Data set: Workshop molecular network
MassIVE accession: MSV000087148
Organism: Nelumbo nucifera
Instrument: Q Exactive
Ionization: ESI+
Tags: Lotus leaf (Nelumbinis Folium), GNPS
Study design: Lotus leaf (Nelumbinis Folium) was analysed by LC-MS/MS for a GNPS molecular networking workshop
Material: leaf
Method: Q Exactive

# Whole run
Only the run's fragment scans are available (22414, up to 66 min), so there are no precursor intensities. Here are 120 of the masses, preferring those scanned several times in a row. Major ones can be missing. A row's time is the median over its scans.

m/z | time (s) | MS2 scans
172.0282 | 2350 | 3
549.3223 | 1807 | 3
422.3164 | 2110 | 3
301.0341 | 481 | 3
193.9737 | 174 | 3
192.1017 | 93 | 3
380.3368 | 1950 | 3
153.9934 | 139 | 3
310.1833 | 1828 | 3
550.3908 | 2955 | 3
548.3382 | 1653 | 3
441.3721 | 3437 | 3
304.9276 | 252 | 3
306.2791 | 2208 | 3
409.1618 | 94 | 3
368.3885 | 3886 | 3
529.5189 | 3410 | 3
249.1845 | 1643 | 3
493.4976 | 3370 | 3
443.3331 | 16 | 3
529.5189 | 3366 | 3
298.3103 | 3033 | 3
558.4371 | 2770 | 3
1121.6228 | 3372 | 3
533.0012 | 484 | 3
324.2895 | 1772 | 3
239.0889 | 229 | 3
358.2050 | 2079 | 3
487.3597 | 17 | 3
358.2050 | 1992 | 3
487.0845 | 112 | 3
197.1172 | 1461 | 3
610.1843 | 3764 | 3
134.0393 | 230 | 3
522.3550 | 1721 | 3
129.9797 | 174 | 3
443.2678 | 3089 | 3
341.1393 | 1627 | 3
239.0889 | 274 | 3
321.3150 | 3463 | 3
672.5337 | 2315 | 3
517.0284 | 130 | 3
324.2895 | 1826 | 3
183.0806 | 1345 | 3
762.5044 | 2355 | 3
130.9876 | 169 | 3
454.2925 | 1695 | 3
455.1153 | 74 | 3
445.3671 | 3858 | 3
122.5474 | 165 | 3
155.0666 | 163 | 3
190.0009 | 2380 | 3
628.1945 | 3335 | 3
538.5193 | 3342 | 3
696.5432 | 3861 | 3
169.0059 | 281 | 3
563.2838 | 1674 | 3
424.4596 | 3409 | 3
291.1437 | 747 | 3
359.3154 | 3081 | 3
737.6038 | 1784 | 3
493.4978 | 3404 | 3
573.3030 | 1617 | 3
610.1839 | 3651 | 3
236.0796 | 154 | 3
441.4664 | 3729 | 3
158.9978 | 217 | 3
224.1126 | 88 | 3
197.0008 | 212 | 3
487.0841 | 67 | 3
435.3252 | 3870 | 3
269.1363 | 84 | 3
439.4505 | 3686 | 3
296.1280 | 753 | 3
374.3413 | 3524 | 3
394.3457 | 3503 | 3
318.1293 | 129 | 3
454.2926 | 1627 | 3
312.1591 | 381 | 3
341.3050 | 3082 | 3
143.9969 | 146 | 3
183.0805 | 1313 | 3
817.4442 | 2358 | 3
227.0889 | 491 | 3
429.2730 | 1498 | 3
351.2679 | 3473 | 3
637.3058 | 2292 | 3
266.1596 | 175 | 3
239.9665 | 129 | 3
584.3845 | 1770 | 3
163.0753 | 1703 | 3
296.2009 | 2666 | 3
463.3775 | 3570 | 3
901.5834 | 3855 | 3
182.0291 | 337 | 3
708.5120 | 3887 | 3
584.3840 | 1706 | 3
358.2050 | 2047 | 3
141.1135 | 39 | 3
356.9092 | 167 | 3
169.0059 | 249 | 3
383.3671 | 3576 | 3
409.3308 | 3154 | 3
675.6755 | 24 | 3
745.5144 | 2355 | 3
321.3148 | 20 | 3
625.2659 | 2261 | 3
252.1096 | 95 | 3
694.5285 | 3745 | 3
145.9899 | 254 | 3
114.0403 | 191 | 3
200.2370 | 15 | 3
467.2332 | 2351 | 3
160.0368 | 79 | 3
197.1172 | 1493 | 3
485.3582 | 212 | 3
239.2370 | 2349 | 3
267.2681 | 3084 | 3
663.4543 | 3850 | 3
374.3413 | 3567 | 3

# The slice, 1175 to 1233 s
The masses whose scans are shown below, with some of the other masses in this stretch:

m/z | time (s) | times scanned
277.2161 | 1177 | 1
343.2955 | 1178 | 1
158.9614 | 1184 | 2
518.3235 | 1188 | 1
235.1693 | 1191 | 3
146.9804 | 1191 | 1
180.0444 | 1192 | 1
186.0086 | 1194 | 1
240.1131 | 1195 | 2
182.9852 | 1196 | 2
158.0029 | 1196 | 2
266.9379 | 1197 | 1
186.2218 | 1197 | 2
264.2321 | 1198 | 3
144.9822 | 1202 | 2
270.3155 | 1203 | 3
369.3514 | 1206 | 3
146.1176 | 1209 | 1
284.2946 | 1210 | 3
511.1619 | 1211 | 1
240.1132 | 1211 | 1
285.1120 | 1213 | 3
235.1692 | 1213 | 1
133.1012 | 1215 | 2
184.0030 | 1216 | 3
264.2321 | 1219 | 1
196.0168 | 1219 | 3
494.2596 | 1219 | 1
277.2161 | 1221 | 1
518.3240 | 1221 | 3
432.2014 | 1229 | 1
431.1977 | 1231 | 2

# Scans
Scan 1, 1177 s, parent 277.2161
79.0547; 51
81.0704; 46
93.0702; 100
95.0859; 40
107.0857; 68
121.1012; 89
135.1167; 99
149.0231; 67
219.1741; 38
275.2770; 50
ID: Ion formula C18H29O2+; adduct and structure open. Estimated probability 1.00.
Assigned peaks: 79.0547 C6H7+ (loss of C12H22O2); 81.0704 C6H9+ (loss of C12H20O2); 93.0702 C7H9+ (loss of C11H20O2); 95.0859 C7H11+ (loss of C11H18O2); 107.0857 C8H11+ (loss of C10H18O2); 121.1012 C9H13+ (loss of C9H16O2); 135.1167 C10H15+ (loss of C8H14O2); 219.1741 C15H23O+ (loss of C3H6O)

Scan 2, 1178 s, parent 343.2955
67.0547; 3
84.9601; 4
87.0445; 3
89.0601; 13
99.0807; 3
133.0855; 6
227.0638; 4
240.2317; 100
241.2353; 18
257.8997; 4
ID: Ion formula C19H39N2O3+; adduct and structure open. Estimated probability 1.00. Class: Carboxylic acids and derivatives.
Assigned peaks: 240.2317 C15H30NO+ (loss of C4H9NO2)

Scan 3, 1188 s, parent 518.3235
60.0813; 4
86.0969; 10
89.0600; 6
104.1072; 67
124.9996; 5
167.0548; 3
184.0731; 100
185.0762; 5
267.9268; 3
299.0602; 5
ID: lysophosphatidylcholine; LPC 18:3; C26H48NO7P; [M+H]+. The chain is known only by its carbons and double bonds.
Assigned peaks: 86.0969 C5H12N+; 104.1072 C5H14NO+; 124.9996 C2H6O4P+; 184.0731 C5H15NO4P+

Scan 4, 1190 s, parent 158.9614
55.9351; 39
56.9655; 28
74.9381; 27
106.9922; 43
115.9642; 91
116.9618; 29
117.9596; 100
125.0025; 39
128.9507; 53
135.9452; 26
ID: Likely salt cluster ion. Estimated probability 0.80.

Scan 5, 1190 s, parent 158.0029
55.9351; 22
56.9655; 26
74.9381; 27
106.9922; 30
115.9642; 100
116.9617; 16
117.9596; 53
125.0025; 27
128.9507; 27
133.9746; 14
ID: Likely inorganic or metal-containing ion. Estimated probability 0.80.

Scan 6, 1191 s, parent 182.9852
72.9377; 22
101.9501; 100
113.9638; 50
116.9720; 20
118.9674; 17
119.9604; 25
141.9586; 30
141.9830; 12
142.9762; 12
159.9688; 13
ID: Likely inorganic or metal-containing ion. Estimated probability 0.80.

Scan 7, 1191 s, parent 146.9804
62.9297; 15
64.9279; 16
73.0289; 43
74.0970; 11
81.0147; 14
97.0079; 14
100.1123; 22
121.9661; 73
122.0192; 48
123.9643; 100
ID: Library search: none. No formula scored well.

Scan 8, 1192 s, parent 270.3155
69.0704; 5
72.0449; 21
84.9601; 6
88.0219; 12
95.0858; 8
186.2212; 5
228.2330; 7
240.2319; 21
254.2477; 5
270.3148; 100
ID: Ion formula probably C18H40N+.

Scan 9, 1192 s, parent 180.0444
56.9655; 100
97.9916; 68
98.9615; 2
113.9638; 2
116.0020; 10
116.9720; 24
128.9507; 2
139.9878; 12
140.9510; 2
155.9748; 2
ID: Likely calcium adduct ion: CaC6H10N3O+. Estimated probability 0.94.

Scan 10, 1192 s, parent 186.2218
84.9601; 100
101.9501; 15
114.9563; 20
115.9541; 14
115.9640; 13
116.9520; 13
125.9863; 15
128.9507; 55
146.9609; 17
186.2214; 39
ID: Likely inorganic or metal-containing ion. Estimated probability 0.80.

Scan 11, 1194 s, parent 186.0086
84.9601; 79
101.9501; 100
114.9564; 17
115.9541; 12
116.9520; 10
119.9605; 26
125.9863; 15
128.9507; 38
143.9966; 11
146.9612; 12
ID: Likely inorganic or metal-containing ion. Estimated probability 0.80.

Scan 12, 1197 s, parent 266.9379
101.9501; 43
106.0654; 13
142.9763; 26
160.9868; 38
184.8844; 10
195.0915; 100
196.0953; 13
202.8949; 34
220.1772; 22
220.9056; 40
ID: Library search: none. No formula scored well.

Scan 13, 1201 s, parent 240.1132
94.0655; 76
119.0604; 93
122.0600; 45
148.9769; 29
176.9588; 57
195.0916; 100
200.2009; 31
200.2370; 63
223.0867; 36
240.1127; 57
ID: Likely formula C14H13N3O ([M+H]+, ion C14H14N3O+). Estimated probability 0.94.
Assigned peaks: 94.0655 C6H8N+ (loss of C8H6N2O); 119.0604 C7H7N2+ (loss of C7H7NO); 122.0600 C7H8NO+ (loss of C7H6N2); 195.0916 C13H11N2+ (loss of CH3NO); 223.0867 C14H11N2O+ (loss of NH3); 240.1127 C14H14N3O+ precursor

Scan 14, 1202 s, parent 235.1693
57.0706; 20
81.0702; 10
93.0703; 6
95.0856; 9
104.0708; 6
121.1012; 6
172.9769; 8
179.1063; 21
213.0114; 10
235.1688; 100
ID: Ion formula C15H23O2+; adduct and structure open. Estimated probability 0.99.
Assigned peaks: 57.0706 C4H9+ (loss of C11H14O2); 81.0702 C6H9+ (loss of C9H14O2); 93.0703 C7H9+ (loss of C8H14O2); 95.0856 C7H11+ (loss of C8H12O2); 121.1012 C9H13+ (loss of C6H10O2); 179.1063 C11H15O2+ (loss of C4H8); 235.1688 C15H23O2+ precursor

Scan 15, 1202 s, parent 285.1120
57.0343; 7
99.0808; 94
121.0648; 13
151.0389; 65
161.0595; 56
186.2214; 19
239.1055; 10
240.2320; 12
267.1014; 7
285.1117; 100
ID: Likely formula C17H16O4 ([M+H]+, ion C17H17O4+). Estimated probability 0.96.
Possible structures for C17H16O4 [M+H]+ (probability): Isoliquiritigenin 4,4'-dimethyl ether, COc1ccc(C=CC(=O)c2ccc(OC)cc2O)cc1: 6%; COc1ccc(C2CC(=O)c3ccc(OC)cc3O2)cc1: 4%; not listed: 90%
Assigned peaks: 57.0343 C3H5O+; 99.0808 C6H11O+ (loss of C11H6O3); 121.0648 C8H9O+ (loss of C9H8O3); 151.0389 C8H7O3+ (loss of C9H10O); 161.0595 C10H9O2+ (loss of C7H8O2); 267.1014 C17H15O3+ (loss of H2O); 285.1117 C17H17O4+ precursor

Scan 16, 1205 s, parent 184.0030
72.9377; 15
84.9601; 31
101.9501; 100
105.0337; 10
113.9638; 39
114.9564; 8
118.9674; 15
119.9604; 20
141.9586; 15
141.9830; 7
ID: Likely inorganic or metal-containing ion. Estimated probability 0.80.

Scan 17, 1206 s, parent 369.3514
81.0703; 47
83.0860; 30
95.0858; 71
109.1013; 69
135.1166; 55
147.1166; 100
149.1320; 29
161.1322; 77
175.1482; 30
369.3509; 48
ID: Ion formula C27H45+; adduct and structure open. Estimated probability 1.00. Class: Steroids and steroid derivatives.
Assigned peaks: 81.0703 C6H9+; 83.0860 C6H11+; 95.0858 C7H11+; 109.1013 C8H13+; 135.1166 C10H15+; 147.1166 C11H15+; 149.1320 C11H17+; 161.1322 C12H17+; 175.1482 C13H19+ (loss of C14H26); 369.3509 C27H45+ precursor

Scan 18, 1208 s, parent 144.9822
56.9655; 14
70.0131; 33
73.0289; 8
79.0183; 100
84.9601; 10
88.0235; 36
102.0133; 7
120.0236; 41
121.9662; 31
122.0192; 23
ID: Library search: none. No formula scored well.

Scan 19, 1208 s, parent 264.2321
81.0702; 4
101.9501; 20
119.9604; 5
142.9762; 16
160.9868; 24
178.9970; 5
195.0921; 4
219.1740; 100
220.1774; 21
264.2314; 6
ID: Ion formula C17H30NO+; adduct and structure open. Estimated probability 0.92.
Assigned peaks: 81.0702 C6H9+ (loss of C11H21NO); 219.1740 C15H23O+ (loss of C2H7N); 264.2314 C17H30NO+ precursor

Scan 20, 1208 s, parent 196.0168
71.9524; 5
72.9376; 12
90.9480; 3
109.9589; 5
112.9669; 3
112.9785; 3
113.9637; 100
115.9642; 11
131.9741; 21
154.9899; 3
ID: Likely inorganic or metal-containing ion. Estimated probability 0.80.

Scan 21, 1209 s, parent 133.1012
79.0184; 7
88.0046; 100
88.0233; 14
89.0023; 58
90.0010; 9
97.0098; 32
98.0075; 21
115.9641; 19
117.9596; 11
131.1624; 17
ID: Ion formula probably C10H13+. The call may need more than this one scan. Much of the strong signal is not assigned to this ion.

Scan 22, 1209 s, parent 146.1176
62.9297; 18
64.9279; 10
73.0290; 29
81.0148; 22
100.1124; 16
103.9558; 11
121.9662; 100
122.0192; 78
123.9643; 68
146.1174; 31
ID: Ion formula probably C7H16NO2+. Much of the strong signal is not assigned to this ion.

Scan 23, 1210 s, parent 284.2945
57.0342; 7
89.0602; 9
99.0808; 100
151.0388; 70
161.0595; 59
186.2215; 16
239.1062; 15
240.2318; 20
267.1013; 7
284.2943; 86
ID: Likely formula C18H37NO ([M+H]+, ion C18H38NO+).

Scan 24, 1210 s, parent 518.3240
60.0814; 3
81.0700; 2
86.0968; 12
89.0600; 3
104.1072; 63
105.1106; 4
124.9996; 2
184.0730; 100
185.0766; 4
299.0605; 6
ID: Level 3: LPC 18:3 | C26H48NO7P | [M+H]+.
Assigned peaks: 86.0968 C5H12N+; 104.1072 C5H14NO+; 184.0730 C5H15NO4P+

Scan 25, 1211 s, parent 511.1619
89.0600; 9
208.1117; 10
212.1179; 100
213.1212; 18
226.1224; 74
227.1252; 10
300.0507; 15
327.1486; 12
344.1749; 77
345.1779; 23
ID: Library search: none. Ranked ion formulas (unconfirmed): C23H28N4NaO6S+ 0.08. Low-mass fragments fit 89.0600 C4H9O2+.

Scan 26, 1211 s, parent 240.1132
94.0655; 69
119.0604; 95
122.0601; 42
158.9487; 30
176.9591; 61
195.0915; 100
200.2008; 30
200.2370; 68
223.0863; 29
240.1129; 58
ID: Likely formula C14H13N3O ([M+H]+, ion C14H14N3O+). Estimated probability 0.94.
Assigned peaks: 94.0655 C6H8N+ (loss of C8H6N2O); 119.0604 C7H7N2+ (loss of C7H7NO); 122.0601 C7H8NO+ (loss of C7H6N2); 195.0915 C13H11N2+ (loss of CH3NO); 223.0863 C14H11N2O+ (loss of NH3); 240.1129 C14H14N3O+ precursor

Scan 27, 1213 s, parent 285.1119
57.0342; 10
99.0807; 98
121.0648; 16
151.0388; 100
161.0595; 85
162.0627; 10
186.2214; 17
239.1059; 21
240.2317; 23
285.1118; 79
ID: Likely formula C17H16O4 ([M+H]+, ion C17H17O4+). Estimated probability 0.97.
Possible structures for C17H16O4 [M+H]+ (probability): Isoliquiritigenin 4,4'-dimethyl ether, COc1ccc(C=CC(=O)c2ccc(OC)cc2O)cc1: 6%; COc1ccc(C2CC(=O)c3ccc(OC)cc3O2)cc1: 4%; not listed: 90%
Assigned peaks: 57.0342 C3H5O+; 99.0807 C6H11O+ (loss of C11H6O3); 121.0648 C8H9O+ (loss of C9H8O3); 151.0388 C8H7O3+ (loss of C9H10O); 161.0595 C10H9O2+ (loss of C7H8O2); 239.1059 C16H15O2+ (loss of CH2O2); 285.1118 C17H17O4+ precursor

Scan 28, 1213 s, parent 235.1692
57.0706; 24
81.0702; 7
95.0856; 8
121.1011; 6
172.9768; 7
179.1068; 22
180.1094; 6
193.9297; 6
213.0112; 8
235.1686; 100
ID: Ion formula C15H23O2+; adduct and structure open. Estimated probability 1.00.
Assigned peaks: 57.0706 C4H9+ (loss of C11H14O2); 81.0702 C6H9+ (loss of C9H14O2); 95.0856 C7H11+ (loss of C8H12O2); 121.1011 C9H13+ (loss of C6H10O2); 179.1068 C11H15O2+ (loss of C4H8); 235.1686 C15H23O2+ precursor

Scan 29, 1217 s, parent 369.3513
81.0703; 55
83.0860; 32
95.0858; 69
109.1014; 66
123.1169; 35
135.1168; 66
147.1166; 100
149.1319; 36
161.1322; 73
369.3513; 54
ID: Ion formula C27H45+; adduct and structure open. Estimated probability 1.00. Class: Steroids and steroid derivatives.
Possible structures (probability): Cholestan-3-One, CC(C)CCCC(C)C1CCC2C3CCC4CC(=O)CCC4(C)C3CCC12C as [M+H-H2O]+: 18%; 5-beta-cholestan-3-beta,6-beta-diol, CC(C)CCCC(C)C1CCC2C3CC(O)C4CC(O)CCC4(C)C3CCC12C as [M+H-2H2O]+: 7%; 5beta-cholestane-3alpha,7alpha-diol, CC(C)CCCC(C)C1CCC2C3C(O)CC4CC(O)CCC4(C)C3CCC12C as [M+H-2H2O]+: 6%; 5alpha-Hydroxycholesterol, CC(C)CCCC(C)C1CCC2C3CCC4(O)CC(O)CCC4(C)C3CCC12C as [M+H-2H2O]+: 6%; CC(C)CCCC(C)C1CCC2C3CCC4CC(O)CC(O)C4(C)C3CCC12C as [M+H-2H2O]+: 5%; not listed: 58%
Assigned peaks: 81.0703 C6H9+; 83.0860 C6H11+; 95.0858 C7H11+; 109.1014 C8H13+; 123.1169 C9H15+; 135.1168 C10H15+; 147.1166 C11H15+; 149.1319 C11H17+; 161.1322 C12H17+; 369.3513 C27H45+ precursor

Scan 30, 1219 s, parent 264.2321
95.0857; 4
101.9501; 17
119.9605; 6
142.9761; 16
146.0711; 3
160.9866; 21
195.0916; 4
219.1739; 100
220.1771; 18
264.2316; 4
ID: Ion formula C17H30NO+; adduct and structure open. Estimated probability 0.92.
Assigned peaks: 219.1739 C15H23O+ (loss of C2H7N); 264.2316 C17H30NO+ precursor

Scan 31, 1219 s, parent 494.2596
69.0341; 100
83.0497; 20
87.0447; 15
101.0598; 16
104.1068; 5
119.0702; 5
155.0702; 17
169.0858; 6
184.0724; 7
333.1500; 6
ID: Likely formula C22H36O11 ([M+NH4]+, ion C22H40NO11+). Estimated probability 0.96. Class: Carboxylic acids and derivatives.
Assigned peaks: 69.0341 C4H5O+; 83.0497 C5H7O+; 87.0447 C4H7O2+; 101.0598 C5H9O2+; 119.0702 C5H11O3+; 155.0702 C8H11O3+; 169.0858 C9H13O3+

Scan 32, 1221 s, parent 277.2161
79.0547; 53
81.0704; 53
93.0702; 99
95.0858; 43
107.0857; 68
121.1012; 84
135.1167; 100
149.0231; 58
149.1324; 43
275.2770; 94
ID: Ion formula C18H29O2+; adduct and structure open. Estimated probability 1.00.
Assigned peaks: 79.0547 C6H7+ (loss of C12H22O2); 81.0704 C6H9+ (loss of C12H20O2); 93.0702 C7H9+ (loss of C11H20O2); 95.0858 C7H11+ (loss of C11H18O2); 107.0857 C8H11+ (loss of C10H18O2); 121.1012 C9H13+ (loss of C9H16O2); 135.1167 C10H15+ (loss of C8H14O2); 149.1324 C11H17+ (loss of C7H12O2)

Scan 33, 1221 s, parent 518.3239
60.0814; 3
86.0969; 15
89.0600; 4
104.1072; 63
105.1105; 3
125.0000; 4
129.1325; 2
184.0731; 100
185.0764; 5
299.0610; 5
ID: lysophosphatidylcholine; LPC 18:3; C26H48NO7P; [M+H]+.
Assigned peaks: 86.0969 C5H12N+; 104.1072 C5H14NO+; 184.0731 C5H15NO4P+

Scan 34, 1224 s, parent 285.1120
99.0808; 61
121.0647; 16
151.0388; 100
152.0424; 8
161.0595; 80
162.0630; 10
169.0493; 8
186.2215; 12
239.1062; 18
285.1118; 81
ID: Likely formula C17H16O4 ([M+H]+, ion C17H17O4+). Estimated probability 0.99.
Possible structures for C17H16O4 [M+H]+ (probability): Isoliquiritigenin 4,4'-dimethyl ether, COc1ccc(C=CC(=O)c2ccc(OC)cc2O)cc1: 6%; COc1ccc(C2CC(=O)c3ccc(OC)cc3O2)cc1: 4%; not listed: 90%
Assigned peaks: 99.0808 C6H11O+ (loss of C11H6O3); 121.0647 C8H9O+ (loss of C9H8O3); 151.0388 C8H7O3+ (loss of C9H10O); 161.0595 C10H9O2+ (loss of C7H8O2); 169.0493 C8H9O4+ (loss of C9H8); 239.1062 C16H15O2+ (loss of CH2O2); 285.1118 C17H17O4+ precursor

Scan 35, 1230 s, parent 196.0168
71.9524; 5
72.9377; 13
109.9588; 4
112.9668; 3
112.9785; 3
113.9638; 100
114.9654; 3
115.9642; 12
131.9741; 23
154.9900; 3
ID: Likely inorganic or metal-containing ion. Estimated probability 0.80.

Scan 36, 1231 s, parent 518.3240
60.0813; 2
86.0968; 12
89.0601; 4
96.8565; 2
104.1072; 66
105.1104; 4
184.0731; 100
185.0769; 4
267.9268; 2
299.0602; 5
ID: Lipid: LPC 18:3 (C26H48NO7P, [M+H]+).
Assigned peaks: 86.0968 C5H12N+; 104.1072 C5H14NO+; 184.0731 C5H15NO4P+

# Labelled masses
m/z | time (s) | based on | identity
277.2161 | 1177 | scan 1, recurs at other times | C18H29O2+ (perhaps background, or a peak's tail)
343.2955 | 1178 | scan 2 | C19H39N2O3+
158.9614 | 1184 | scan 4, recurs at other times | probably a salt cluster ion (perhaps background, or a peak's tail)
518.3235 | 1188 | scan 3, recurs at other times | LPC 18:3, C26H48NO7P [M+H]+ (perhaps background, or a peak's tail)
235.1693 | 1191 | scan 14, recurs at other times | C15H23O2+ (perhaps background, or a peak's tail)
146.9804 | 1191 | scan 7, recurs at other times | unknown (perhaps background, or a peak's tail)
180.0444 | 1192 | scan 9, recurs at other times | probably a calcium adduct ion (perhaps background, or a peak's tail)
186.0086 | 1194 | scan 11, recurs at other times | probably an inorganic or metal-containing ion (perhaps background, or a peak's tail)
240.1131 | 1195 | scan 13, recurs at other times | probably C14H13N3O [M+H]+ (perhaps background, or a peak's tail)
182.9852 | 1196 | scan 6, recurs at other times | probably an inorganic or metal-containing ion (perhaps background, or a peak's tail)
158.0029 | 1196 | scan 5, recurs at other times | probably an inorganic or metal-containing ion (perhaps background, or a peak's tail)
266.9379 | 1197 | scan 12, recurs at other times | unknown (perhaps background, or a peak's tail)
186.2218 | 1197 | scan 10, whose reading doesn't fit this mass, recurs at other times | unknown (perhaps background, or a peak's tail)
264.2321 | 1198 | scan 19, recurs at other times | C17H30NO+ (perhaps background, or a peak's tail)
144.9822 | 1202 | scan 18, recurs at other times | unknown (perhaps background, or a peak's tail)
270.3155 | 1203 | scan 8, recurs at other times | tentatively C18H40N+ (perhaps background, or a peak's tail)
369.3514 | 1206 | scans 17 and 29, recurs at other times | C27H45+ (perhaps background, or a peak's tail)
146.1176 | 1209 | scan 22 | tentatively C7H16NO2+ (the spectrum may be mixed)
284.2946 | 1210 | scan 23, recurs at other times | probably C18H37NO [M+H]+ (perhaps background, or a peak's tail)
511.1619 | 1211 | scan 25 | unknown
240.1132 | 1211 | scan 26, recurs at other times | probably C14H13N3O [M+H]+ (perhaps background, or a peak's tail)
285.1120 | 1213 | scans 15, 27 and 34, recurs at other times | probably C17H16O4 [M+H]+ (perhaps background, or a peak's tail)
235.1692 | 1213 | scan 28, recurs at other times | C15H23O2+ (perhaps background, or a peak's tail)
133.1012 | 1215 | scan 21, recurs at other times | tentatively C10H13+ (the spectrum may be mixed) (perhaps background, or a peak's tail)
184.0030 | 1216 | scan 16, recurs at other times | probably an inorganic or metal-containing ion (perhaps background, or a peak's tail)
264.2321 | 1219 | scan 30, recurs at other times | C17H30NO+ (perhaps background, or a peak's tail)
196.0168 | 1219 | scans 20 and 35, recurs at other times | probably an inorganic or metal-containing ion (perhaps background, or a peak's tail)
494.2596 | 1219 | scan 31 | probably C22H36O11 [M+NH4]+
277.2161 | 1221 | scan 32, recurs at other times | C18H29O2+ (perhaps background, or a peak's tail)
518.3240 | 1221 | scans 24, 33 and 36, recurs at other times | LPC 18:3, C26H48NO7P [M+H]+ (perhaps background, or a peak's tail)
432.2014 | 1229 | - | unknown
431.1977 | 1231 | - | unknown